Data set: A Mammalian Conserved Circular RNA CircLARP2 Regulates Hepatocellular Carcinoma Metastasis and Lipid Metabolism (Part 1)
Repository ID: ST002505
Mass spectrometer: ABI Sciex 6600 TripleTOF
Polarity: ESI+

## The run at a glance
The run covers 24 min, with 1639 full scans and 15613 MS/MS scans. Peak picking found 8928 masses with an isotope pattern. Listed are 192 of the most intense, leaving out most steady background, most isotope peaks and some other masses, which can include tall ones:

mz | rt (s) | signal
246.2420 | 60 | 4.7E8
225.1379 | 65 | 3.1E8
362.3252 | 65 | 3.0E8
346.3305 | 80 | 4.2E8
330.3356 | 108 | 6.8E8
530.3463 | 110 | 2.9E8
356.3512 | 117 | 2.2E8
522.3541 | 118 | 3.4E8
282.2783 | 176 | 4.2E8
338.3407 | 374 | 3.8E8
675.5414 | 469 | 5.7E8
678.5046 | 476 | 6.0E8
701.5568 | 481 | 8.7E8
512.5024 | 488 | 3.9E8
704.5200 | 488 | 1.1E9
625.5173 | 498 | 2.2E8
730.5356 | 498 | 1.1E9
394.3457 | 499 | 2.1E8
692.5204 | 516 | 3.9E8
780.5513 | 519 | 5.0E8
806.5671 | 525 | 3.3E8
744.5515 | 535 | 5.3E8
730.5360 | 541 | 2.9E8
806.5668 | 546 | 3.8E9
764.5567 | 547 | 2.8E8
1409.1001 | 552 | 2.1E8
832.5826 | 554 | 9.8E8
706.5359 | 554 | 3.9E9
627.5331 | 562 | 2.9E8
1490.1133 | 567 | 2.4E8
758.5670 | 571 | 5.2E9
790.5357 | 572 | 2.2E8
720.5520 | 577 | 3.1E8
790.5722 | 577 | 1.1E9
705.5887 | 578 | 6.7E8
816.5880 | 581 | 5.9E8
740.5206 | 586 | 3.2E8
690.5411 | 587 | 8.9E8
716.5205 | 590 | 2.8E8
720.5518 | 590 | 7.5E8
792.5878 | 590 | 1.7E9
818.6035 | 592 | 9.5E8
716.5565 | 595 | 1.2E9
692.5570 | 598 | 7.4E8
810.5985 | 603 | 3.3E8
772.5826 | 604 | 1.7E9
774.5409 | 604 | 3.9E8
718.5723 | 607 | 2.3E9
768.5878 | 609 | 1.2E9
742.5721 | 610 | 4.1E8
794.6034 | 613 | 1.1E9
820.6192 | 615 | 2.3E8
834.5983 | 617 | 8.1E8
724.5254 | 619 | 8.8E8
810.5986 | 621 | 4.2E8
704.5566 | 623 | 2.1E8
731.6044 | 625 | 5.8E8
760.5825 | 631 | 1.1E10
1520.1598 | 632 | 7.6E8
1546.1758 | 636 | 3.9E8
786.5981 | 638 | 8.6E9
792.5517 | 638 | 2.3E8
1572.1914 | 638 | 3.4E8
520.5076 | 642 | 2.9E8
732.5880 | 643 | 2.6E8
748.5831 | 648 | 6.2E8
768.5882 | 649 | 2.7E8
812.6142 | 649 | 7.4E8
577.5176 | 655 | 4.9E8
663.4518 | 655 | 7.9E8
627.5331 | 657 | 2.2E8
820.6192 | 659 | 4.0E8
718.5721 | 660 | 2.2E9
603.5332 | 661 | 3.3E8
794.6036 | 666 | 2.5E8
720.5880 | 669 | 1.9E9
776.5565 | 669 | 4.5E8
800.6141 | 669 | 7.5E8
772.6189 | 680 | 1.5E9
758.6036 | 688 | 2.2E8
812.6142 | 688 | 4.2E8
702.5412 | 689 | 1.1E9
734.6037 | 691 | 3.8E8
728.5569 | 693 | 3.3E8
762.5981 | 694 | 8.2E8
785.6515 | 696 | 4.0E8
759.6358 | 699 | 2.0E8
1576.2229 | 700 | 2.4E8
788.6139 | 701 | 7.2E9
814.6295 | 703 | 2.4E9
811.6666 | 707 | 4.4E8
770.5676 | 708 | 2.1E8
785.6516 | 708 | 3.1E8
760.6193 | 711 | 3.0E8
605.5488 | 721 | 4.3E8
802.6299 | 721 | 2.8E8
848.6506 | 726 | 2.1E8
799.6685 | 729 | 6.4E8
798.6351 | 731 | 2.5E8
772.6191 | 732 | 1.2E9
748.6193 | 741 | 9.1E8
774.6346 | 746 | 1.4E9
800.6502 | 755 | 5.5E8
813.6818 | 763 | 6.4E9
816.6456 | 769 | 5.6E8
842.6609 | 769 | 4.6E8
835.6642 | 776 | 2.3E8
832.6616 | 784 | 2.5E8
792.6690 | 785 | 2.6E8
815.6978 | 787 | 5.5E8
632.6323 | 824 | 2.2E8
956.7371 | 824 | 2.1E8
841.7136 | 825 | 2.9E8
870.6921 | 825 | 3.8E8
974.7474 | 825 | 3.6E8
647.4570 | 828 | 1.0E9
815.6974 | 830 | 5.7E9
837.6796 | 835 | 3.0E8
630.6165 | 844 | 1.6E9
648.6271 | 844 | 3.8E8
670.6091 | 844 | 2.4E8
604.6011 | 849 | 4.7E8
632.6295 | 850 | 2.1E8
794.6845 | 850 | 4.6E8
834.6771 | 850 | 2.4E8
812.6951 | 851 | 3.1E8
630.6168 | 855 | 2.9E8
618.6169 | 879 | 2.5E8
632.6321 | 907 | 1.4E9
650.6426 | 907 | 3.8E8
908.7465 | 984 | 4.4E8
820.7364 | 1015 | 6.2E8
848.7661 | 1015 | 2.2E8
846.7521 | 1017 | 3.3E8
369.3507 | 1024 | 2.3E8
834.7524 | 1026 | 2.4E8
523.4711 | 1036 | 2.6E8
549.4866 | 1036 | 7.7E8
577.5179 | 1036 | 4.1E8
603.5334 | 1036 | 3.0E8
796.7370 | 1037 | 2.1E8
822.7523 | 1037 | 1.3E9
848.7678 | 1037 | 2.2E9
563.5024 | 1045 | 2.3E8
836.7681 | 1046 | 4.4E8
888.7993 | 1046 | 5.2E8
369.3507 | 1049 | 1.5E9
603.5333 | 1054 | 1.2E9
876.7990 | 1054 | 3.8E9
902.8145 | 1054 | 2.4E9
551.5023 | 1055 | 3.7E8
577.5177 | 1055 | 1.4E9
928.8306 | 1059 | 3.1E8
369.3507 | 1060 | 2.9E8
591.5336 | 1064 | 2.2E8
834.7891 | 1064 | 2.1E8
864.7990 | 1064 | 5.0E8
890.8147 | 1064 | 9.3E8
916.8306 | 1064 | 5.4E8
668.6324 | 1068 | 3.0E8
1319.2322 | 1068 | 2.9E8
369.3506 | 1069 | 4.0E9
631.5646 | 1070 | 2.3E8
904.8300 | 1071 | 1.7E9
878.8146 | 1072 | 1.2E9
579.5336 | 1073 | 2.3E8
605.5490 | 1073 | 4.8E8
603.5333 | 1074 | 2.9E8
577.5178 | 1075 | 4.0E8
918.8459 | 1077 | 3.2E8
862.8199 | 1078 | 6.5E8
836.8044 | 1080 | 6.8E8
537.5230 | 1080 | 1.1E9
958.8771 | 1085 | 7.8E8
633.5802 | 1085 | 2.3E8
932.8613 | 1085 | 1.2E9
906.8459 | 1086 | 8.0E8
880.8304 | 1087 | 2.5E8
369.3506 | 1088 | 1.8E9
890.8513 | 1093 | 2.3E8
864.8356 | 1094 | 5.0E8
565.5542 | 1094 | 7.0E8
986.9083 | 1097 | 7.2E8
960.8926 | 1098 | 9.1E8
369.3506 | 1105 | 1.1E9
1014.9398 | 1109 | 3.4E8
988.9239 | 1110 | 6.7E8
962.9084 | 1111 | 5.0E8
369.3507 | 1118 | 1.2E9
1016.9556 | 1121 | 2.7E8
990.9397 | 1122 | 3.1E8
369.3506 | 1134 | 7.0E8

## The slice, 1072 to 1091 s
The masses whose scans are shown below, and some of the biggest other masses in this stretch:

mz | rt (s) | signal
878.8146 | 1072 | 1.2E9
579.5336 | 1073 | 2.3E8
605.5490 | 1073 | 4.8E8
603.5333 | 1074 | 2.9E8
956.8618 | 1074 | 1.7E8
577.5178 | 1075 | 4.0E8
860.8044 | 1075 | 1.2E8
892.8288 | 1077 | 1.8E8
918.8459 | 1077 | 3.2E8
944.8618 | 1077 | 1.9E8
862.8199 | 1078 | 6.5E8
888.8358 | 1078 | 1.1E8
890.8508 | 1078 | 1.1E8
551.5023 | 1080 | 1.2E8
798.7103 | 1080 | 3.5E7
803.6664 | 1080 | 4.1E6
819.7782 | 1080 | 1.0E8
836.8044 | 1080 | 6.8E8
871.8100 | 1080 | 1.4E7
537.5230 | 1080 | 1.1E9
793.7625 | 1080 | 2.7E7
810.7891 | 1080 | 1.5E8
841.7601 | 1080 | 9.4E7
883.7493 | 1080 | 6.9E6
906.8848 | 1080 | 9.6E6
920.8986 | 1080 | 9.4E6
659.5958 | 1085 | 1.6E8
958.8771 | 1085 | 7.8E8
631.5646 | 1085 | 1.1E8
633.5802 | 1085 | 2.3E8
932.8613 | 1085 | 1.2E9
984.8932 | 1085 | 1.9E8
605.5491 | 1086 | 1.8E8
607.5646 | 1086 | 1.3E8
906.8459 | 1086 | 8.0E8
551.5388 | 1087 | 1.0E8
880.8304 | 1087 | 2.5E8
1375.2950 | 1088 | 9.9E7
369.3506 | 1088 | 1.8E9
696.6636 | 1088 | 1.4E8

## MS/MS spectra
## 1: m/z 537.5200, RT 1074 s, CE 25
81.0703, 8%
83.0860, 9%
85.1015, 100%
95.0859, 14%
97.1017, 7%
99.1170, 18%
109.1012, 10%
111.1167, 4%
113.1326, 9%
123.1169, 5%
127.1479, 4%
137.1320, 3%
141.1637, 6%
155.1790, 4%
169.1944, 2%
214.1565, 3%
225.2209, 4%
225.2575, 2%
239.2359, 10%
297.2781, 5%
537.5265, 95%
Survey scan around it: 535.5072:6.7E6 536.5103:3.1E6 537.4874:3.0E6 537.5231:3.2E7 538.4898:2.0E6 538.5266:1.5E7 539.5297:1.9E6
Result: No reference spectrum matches. No confident formula. Low-mass fragments fit 141.1637 C10H21+, 123.1169 C9H15+, 113.1326 C8H17+, 109.1012 C8H13+, 99.1170 C7H15+, 97.1017 C7H13+, 95.0859 C7H11+, 85.1015 C6H13+, 83.0860 C6H11+, 81.0703 C6H9+.

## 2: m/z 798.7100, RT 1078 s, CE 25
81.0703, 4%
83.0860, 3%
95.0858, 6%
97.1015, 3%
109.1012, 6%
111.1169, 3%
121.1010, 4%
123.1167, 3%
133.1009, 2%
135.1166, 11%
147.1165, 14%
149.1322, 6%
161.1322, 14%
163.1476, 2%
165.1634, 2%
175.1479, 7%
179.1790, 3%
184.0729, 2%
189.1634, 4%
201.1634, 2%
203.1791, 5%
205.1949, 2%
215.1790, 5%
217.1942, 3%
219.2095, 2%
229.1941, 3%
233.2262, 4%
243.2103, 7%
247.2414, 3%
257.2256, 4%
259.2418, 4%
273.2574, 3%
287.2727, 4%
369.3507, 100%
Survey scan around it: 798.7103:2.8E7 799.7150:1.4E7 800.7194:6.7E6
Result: Probably CE 28:6, C55H88O2, as [M+NH4]+.
Annotated peaks: m/z 81.0703 C6H9+; m/z 95.0858 C7H11+; m/z 109.1012 C8H13+; m/z 135.1166 C10H15+; m/z 147.1165 C11H15+; m/z 149.1322 C11H17+; m/z 161.1322 C12H17+; m/z 175.1479 C13H19+; m/z 189.1634 C14H21+; m/z 203.1791 C15H23+; m/z 215.1790 C16H23+; m/z 233.2262 C17H29+; m/z 243.2103 C18H27+; m/z 259.2418 C19H31+; m/z 287.2727 C21H35+; m/z 369.3507 C27H45+

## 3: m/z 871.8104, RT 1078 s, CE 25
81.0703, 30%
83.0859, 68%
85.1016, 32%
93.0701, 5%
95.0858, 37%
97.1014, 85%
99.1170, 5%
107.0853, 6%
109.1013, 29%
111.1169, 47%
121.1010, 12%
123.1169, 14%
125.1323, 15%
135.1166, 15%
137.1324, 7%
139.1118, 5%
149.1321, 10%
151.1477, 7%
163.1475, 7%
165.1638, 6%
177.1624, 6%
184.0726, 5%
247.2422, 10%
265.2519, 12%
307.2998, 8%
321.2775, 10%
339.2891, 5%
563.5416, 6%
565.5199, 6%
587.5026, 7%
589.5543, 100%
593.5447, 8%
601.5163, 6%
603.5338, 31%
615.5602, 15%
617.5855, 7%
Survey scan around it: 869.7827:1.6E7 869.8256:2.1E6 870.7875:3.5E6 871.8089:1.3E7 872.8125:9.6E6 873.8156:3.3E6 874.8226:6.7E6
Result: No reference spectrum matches. No confident formula. Low-mass fragments fit 165.1638 C12H21+, 151.1477 C11H19+, 149.1321 C11H17+, 137.1324 C10H17+, 135.1166 C10H15+, 125.1323 C9H17+, 123.1169 C9H15+, 121.1010 C9H13+, 111.1169 C8H15+, 109.1013 C8H13+, 107.0853 C8H11+, 99.1170 C7H15+, 97.1014 C7H13+, 95.0858 C7H11+, 85.1016 C6H13+, 83.0859 C6H11+, 81.0703 C6H9+.

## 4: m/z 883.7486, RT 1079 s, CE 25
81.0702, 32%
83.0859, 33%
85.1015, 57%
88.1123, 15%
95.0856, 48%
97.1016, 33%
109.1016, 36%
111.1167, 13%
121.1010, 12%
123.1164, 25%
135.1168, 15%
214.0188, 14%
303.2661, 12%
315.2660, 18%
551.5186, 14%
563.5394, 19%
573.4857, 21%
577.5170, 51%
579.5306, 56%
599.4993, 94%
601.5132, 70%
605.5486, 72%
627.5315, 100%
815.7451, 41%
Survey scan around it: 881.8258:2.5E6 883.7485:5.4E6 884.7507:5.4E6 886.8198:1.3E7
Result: The ion is C55H104KO5+. This ion alone may not settle the call.

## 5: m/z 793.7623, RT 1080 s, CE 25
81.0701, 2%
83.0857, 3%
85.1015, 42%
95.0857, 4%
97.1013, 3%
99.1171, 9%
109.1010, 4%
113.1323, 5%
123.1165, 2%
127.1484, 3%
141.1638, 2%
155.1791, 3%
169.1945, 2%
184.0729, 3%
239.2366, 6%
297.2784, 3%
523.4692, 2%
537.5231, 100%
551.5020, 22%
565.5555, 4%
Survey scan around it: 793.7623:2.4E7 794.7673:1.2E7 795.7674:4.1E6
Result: Ion formula probably C51H101O5+.
Annotated peaks: m/z 85.1015 C6H13+; m/z 99.1171 C7H15+; m/z 113.1323 C8H17+; m/z 239.2366 C16H31O+; m/z 537.5231 C35H69O3+; m/z 551.5020 C35H67O4+; m/z 565.5555 C37H73O3+

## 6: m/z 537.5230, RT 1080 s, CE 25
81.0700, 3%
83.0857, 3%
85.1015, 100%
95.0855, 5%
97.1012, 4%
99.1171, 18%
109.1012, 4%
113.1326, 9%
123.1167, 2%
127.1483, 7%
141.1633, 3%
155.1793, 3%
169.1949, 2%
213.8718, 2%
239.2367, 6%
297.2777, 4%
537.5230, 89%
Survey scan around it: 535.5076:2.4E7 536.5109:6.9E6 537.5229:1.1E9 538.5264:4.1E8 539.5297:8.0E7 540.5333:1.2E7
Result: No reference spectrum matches. Formula candidates: C35H69O3+ 0.89. The first would be C35H68O3 as [M+H]+. Assuming C35H69O3+: assigned ions: 239.2367 C16H31O+, 127.1483 C9H19+, 113.1326 C8H17+, 109.1012 C8H13+, 99.1171 C7H15+, 97.1012 C7H13+, 95.0855 C7H11+, 85.1015 C6H13+.

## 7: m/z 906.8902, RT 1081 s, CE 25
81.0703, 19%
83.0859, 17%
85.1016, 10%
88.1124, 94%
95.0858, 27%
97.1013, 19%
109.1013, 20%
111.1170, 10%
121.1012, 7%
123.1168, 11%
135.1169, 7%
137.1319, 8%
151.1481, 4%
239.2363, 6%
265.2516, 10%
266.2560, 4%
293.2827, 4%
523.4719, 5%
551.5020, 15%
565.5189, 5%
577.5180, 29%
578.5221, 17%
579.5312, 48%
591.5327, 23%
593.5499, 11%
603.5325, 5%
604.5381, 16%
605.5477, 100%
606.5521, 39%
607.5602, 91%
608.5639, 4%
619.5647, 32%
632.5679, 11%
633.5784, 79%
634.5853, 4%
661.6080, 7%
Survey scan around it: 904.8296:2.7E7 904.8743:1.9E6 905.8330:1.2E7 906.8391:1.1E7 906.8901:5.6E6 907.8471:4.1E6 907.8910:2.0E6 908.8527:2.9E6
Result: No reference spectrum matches. No confident formula. Low-mass fragments fit 135.1169 C10H15+, 123.1168 C9H15+, 121.1012 C9H13+, 111.1170 C8H15+, 109.1013 C8H13+, 97.1013 C7H13+, 95.0858 C7H11+, 88.1124 C5H14N+, 85.1016 C6H13+, 83.0859 C6H11+, 81.0703 C6H9+. The spectrum may be mixed.

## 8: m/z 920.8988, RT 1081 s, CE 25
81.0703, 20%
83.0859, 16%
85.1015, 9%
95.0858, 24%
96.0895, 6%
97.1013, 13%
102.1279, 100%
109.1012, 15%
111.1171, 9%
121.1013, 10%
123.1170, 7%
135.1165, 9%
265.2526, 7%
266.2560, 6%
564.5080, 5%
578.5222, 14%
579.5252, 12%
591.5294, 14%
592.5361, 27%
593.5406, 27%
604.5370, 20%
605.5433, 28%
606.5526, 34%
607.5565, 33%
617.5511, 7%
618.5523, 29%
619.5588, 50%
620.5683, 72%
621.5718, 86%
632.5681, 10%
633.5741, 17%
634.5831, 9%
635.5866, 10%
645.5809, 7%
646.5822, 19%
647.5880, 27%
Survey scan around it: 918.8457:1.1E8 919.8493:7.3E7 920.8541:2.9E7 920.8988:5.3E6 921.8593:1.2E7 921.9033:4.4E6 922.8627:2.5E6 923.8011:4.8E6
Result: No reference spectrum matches. No confident formula. Low-mass fragments fit 135.1165 C10H15+, 123.1170 C9H15+, 121.1013 C9H13+, 111.1171 C8H15+, 109.1012 C8H13+, 102.1279 C6H16N+, 97.1013 C7H13+, 95.0858 C7H11+, 85.1015 C6H13+, 83.0859 C6H11+, 81.0703 C6H9+. The spectrum may be mixed.

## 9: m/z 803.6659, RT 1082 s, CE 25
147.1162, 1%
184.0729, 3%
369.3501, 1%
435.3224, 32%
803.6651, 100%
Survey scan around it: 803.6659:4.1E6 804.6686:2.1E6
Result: Probably CE 28:6, C55H88O2, as [M+Na]+. This ion alone may not settle the call.
Annotated peaks: m/z 435.3224 C28H44NaO2+; m/z 803.6651 C55H88NaO2+ (precursor)

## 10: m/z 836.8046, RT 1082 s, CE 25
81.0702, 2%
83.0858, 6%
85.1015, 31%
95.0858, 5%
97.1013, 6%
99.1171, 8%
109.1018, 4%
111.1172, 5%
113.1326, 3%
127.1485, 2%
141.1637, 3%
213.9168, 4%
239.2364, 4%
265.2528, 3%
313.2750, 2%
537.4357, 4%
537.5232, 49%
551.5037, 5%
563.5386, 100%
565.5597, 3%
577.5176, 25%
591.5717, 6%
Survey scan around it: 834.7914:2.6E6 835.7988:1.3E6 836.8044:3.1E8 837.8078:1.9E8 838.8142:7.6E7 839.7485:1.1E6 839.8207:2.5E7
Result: Likely formula C53H102O5 ([M+NH4]+, ion C53H106NO5+). Likely class: Glycerolipids.
Annotated peaks: m/z 83.0858 C6H11+; m/z 85.1015 C6H13+; m/z 95.0858 C7H11+; m/z 97.1013 C7H13+; m/z 99.1171 C7H15+; m/z 111.1172 C8H15+; m/z 537.5232 C35H69O3+; m/z 551.5037 C35H67O4+; m/z 563.5386 C37H71O3+; m/z 591.5717 C39H75O3+

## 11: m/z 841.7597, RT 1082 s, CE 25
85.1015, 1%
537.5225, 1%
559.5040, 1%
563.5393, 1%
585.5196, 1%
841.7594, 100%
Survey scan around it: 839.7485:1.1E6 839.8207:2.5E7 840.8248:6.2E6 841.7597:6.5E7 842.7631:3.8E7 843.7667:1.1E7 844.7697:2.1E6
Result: Comes out with scan 10, and the two masses fit one molecule, C53H102O5, as [M+NH4]+ there and [M+Na]+ here. The ion is then C53H102NaO5+.

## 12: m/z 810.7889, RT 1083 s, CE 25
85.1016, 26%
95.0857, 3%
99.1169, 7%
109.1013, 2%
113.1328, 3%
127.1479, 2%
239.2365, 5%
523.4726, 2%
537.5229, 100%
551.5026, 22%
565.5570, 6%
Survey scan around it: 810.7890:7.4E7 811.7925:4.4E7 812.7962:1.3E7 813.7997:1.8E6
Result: Lipid TG O-48:0 (C51H100O5, [M+NH4]+), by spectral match. Sum composition; the individual chains are not resolved.
Annotated peaks: m/z 85.1016 C6H13+; m/z 95.0857 C7H11+; m/z 99.1169 C7H15+; m/z 109.1013 C8H13+; m/z 113.1328 C8H17+; m/z 127.1479 C9H19+; m/z 239.2365 C16H31O+; m/z 537.5229 C35H69O3+

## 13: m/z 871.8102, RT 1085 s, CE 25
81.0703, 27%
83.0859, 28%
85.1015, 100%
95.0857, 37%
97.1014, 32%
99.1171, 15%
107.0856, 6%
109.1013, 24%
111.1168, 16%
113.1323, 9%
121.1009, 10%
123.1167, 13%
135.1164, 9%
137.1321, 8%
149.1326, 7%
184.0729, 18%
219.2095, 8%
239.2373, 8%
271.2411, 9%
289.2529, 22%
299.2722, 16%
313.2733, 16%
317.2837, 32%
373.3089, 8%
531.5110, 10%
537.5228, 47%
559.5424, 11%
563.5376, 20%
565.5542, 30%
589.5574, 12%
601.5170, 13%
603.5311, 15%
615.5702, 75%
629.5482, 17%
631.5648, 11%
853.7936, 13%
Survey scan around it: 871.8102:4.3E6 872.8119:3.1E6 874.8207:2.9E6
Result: Likely formula C57H106O5 ([M+H]+, ion C57H107O5+).
Annotated peaks: m/z 81.0703 C6H9+; m/z 83.0859 C6H11+; m/z 85.1015 C6H13+; m/z 95.0857 C7H11+; m/z 97.1014 C7H13+; m/z 99.1171 C7H15+; m/z 107.0856 C8H11+; m/z 109.1013 C8H13+; m/z 111.1168 C8H15+; m/z 113.1323 C8H17+; m/z 121.1009 C9H13+; m/z 123.1167 C9H15+; m/z 135.1164 C10H15+; m/z 137.1321 C10H17+; m/z 149.1326 C11H17+; m/z 239.2373 C16H31O+; m/z 289.2529 C20H33O+; m/z 313.2733 C19H37O3+; m/z 317.2837 C22H37O+; m/z 537.5228 C35H69O3+; m/z 565.5542 C37H73O3+; m/z 589.5574 C39H73O3+; m/z 615.5702 C41H75O3+; m/z 631.5648 C41H75O4+

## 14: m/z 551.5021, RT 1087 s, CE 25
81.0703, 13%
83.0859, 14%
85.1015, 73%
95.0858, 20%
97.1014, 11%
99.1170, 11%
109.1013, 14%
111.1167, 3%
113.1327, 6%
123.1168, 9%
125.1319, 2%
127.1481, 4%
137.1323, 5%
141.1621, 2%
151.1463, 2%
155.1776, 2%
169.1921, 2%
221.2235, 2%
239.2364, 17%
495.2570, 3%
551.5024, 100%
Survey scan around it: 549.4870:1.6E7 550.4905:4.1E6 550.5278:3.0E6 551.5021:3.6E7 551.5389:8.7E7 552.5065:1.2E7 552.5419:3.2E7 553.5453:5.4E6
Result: The ion is C35H67O4+. Likely class: Glycerolipids. The spectrum may be mixed.
Annotated peaks: m/z 81.0703 C6H9+; m/z 83.0859 C6H11+; m/z 85.1015 C6H13+; m/z 95.0858 C7H11+; m/z 97.1014 C7H13+; m/z 99.1170 C7H15+; m/z 109.1013 C8H13+; m/z 111.1167 C8H15+; m/z 113.1327 C8H17+; m/z 123.1168 C9H15+; m/z 127.1481 C9H19+; m/z 137.1323 C10H17+; m/z 239.2364 C16H31O+; m/z 551.5024 C35H67O4+ (precursor)

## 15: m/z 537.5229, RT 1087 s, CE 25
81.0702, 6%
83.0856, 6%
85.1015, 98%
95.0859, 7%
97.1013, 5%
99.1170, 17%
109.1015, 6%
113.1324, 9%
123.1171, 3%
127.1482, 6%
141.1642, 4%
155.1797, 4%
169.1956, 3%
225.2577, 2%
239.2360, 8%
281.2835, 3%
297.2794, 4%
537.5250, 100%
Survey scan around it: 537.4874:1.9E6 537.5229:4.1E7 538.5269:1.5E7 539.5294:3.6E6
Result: Elutes with scan 10, which has this ion among its fragments, so it may be a piece broken off in the ion source. Going by this scan only: The ion is best explained as C35H69O3+.
Annotated peaks: m/z 81.0702 C6H9+; m/z 83.0856 C6H11+; m/z 85.1015 C6H13+; m/z 95.0859 C7H11+; m/z 97.1013 C7H13+; m/z 99.1170 C7H15+; m/z 109.1015 C8H13+; m/z 113.1324 C8H17+; m/z 127.1482 C9H19+; m/z 537.5250 C35H69O3+ (precursor)

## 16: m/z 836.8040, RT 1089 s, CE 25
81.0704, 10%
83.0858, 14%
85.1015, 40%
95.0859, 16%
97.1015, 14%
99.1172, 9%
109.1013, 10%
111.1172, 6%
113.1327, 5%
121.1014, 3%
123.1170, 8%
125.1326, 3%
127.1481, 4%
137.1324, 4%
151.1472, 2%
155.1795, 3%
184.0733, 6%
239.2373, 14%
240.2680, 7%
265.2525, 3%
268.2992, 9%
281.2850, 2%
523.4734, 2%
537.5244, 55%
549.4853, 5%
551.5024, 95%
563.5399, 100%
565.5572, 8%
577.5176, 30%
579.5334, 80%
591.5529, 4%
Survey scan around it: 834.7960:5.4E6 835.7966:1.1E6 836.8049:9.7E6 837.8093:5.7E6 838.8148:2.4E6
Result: Ion formula probably C53H106NO5+.
Annotated peaks: m/z 81.0704 C6H9+; m/z 83.0858 C6H11+; m/z 85.1015 C6H13+; m/z 95.0859 C7H11+; m/z 97.1015 C7H13+; m/z 99.1172 C7H15+; m/z 109.1013 C8H13+; m/z 111.1172 C8H15+; m/z 113.1327 C8H17+; m/z 123.1170 C9H15+; m/z 239.2373 C16H31O+; m/z 240.2680 C16H34N+; m/z 268.2992 C18H38N+; m/z 537.5244 C35H69O3+; m/z 551.5024 C35H67O4+; m/z 563.5399 C37H71O3+; m/z 565.5572 C37H73O3+; m/z 579.5334 C37H71O4+

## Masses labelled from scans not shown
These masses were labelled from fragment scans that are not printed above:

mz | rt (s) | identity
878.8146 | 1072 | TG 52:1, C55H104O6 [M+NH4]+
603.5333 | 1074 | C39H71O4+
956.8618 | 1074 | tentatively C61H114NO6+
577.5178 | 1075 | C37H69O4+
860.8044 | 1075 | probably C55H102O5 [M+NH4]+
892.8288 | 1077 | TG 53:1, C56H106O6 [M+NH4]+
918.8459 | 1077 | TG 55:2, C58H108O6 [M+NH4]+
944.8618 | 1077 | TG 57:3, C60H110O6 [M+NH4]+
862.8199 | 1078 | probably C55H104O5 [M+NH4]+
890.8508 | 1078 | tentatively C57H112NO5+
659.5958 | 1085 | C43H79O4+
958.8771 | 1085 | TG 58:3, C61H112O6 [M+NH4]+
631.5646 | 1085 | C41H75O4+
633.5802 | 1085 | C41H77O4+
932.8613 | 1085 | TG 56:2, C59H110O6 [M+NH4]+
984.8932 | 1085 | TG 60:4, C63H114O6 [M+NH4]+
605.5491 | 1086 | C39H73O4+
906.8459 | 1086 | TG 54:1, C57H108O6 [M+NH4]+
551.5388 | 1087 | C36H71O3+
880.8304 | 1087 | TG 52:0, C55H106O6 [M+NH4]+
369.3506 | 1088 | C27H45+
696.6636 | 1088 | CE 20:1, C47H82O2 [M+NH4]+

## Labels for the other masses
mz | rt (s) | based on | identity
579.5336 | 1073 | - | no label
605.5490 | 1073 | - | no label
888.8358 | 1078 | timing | probably [M+NH4]+ of the molecule that gives 871.8100 (C57H106O5)
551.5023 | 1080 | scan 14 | C35H67O4+ (the spectrum may be mixed)
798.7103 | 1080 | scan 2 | likely CE 28:6, C55H88O2 [M+NH4]+
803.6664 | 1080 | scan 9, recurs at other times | likely CE 28:6, C55H88O2 [M+Na]+ (perhaps background, or a peak's tail)
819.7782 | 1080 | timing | probably [M+H]+ of the molecule that gives 836.8044 (C53H102O5)
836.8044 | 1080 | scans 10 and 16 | probably C53H102O5 [M+NH4]+
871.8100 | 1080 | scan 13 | probably C57H106O5 [M+H]+
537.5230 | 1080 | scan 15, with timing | C35H69O3+, probably an in-source fragment of the molecule that gives 836.8044 (C53H102O5)
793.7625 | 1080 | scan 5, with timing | probably [M+H]+ of the molecule that gives 810.7891 (putatively TG O-48:0)
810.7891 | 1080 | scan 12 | putatively TG O-48:0, C51H100O5 [M+NH4]+
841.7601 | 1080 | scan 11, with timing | probably [M+Na]+ of the molecule that gives 836.8044 (C53H102O5)
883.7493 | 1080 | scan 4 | probably C55H104KO5+
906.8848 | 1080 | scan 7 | no label
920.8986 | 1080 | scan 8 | no label
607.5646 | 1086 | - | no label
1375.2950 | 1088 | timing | probably [2M+NH4]+ of the molecule that gives 696.6636 (CE 20:1)

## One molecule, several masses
- At 1080 s, 4 masses probably come from one molecule, C53H102O5: 836.8044 [M+NH4]+, 819.7782 [M+H]+, 841.7601 [M+Na]+ and 537.5230 fragment.
- At 1080 s, 2 masses probably come from one molecule, C57H106O5: 871.8100 [M+H]+ and 888.8358 [M+NH4]+.
- At 1080 s, 2 masses probably come from one molecule, putatively TG O-48:0 (C51H100O5): 810.7891 [M+NH4]+ and 793.7625 [M+H]+.
- At 1088 s, 2 masses probably come from one molecule, CE 20:1 (C47H82O2): 696.6636 [M+NH4]+ and 1375.2950 [2M+NH4]+.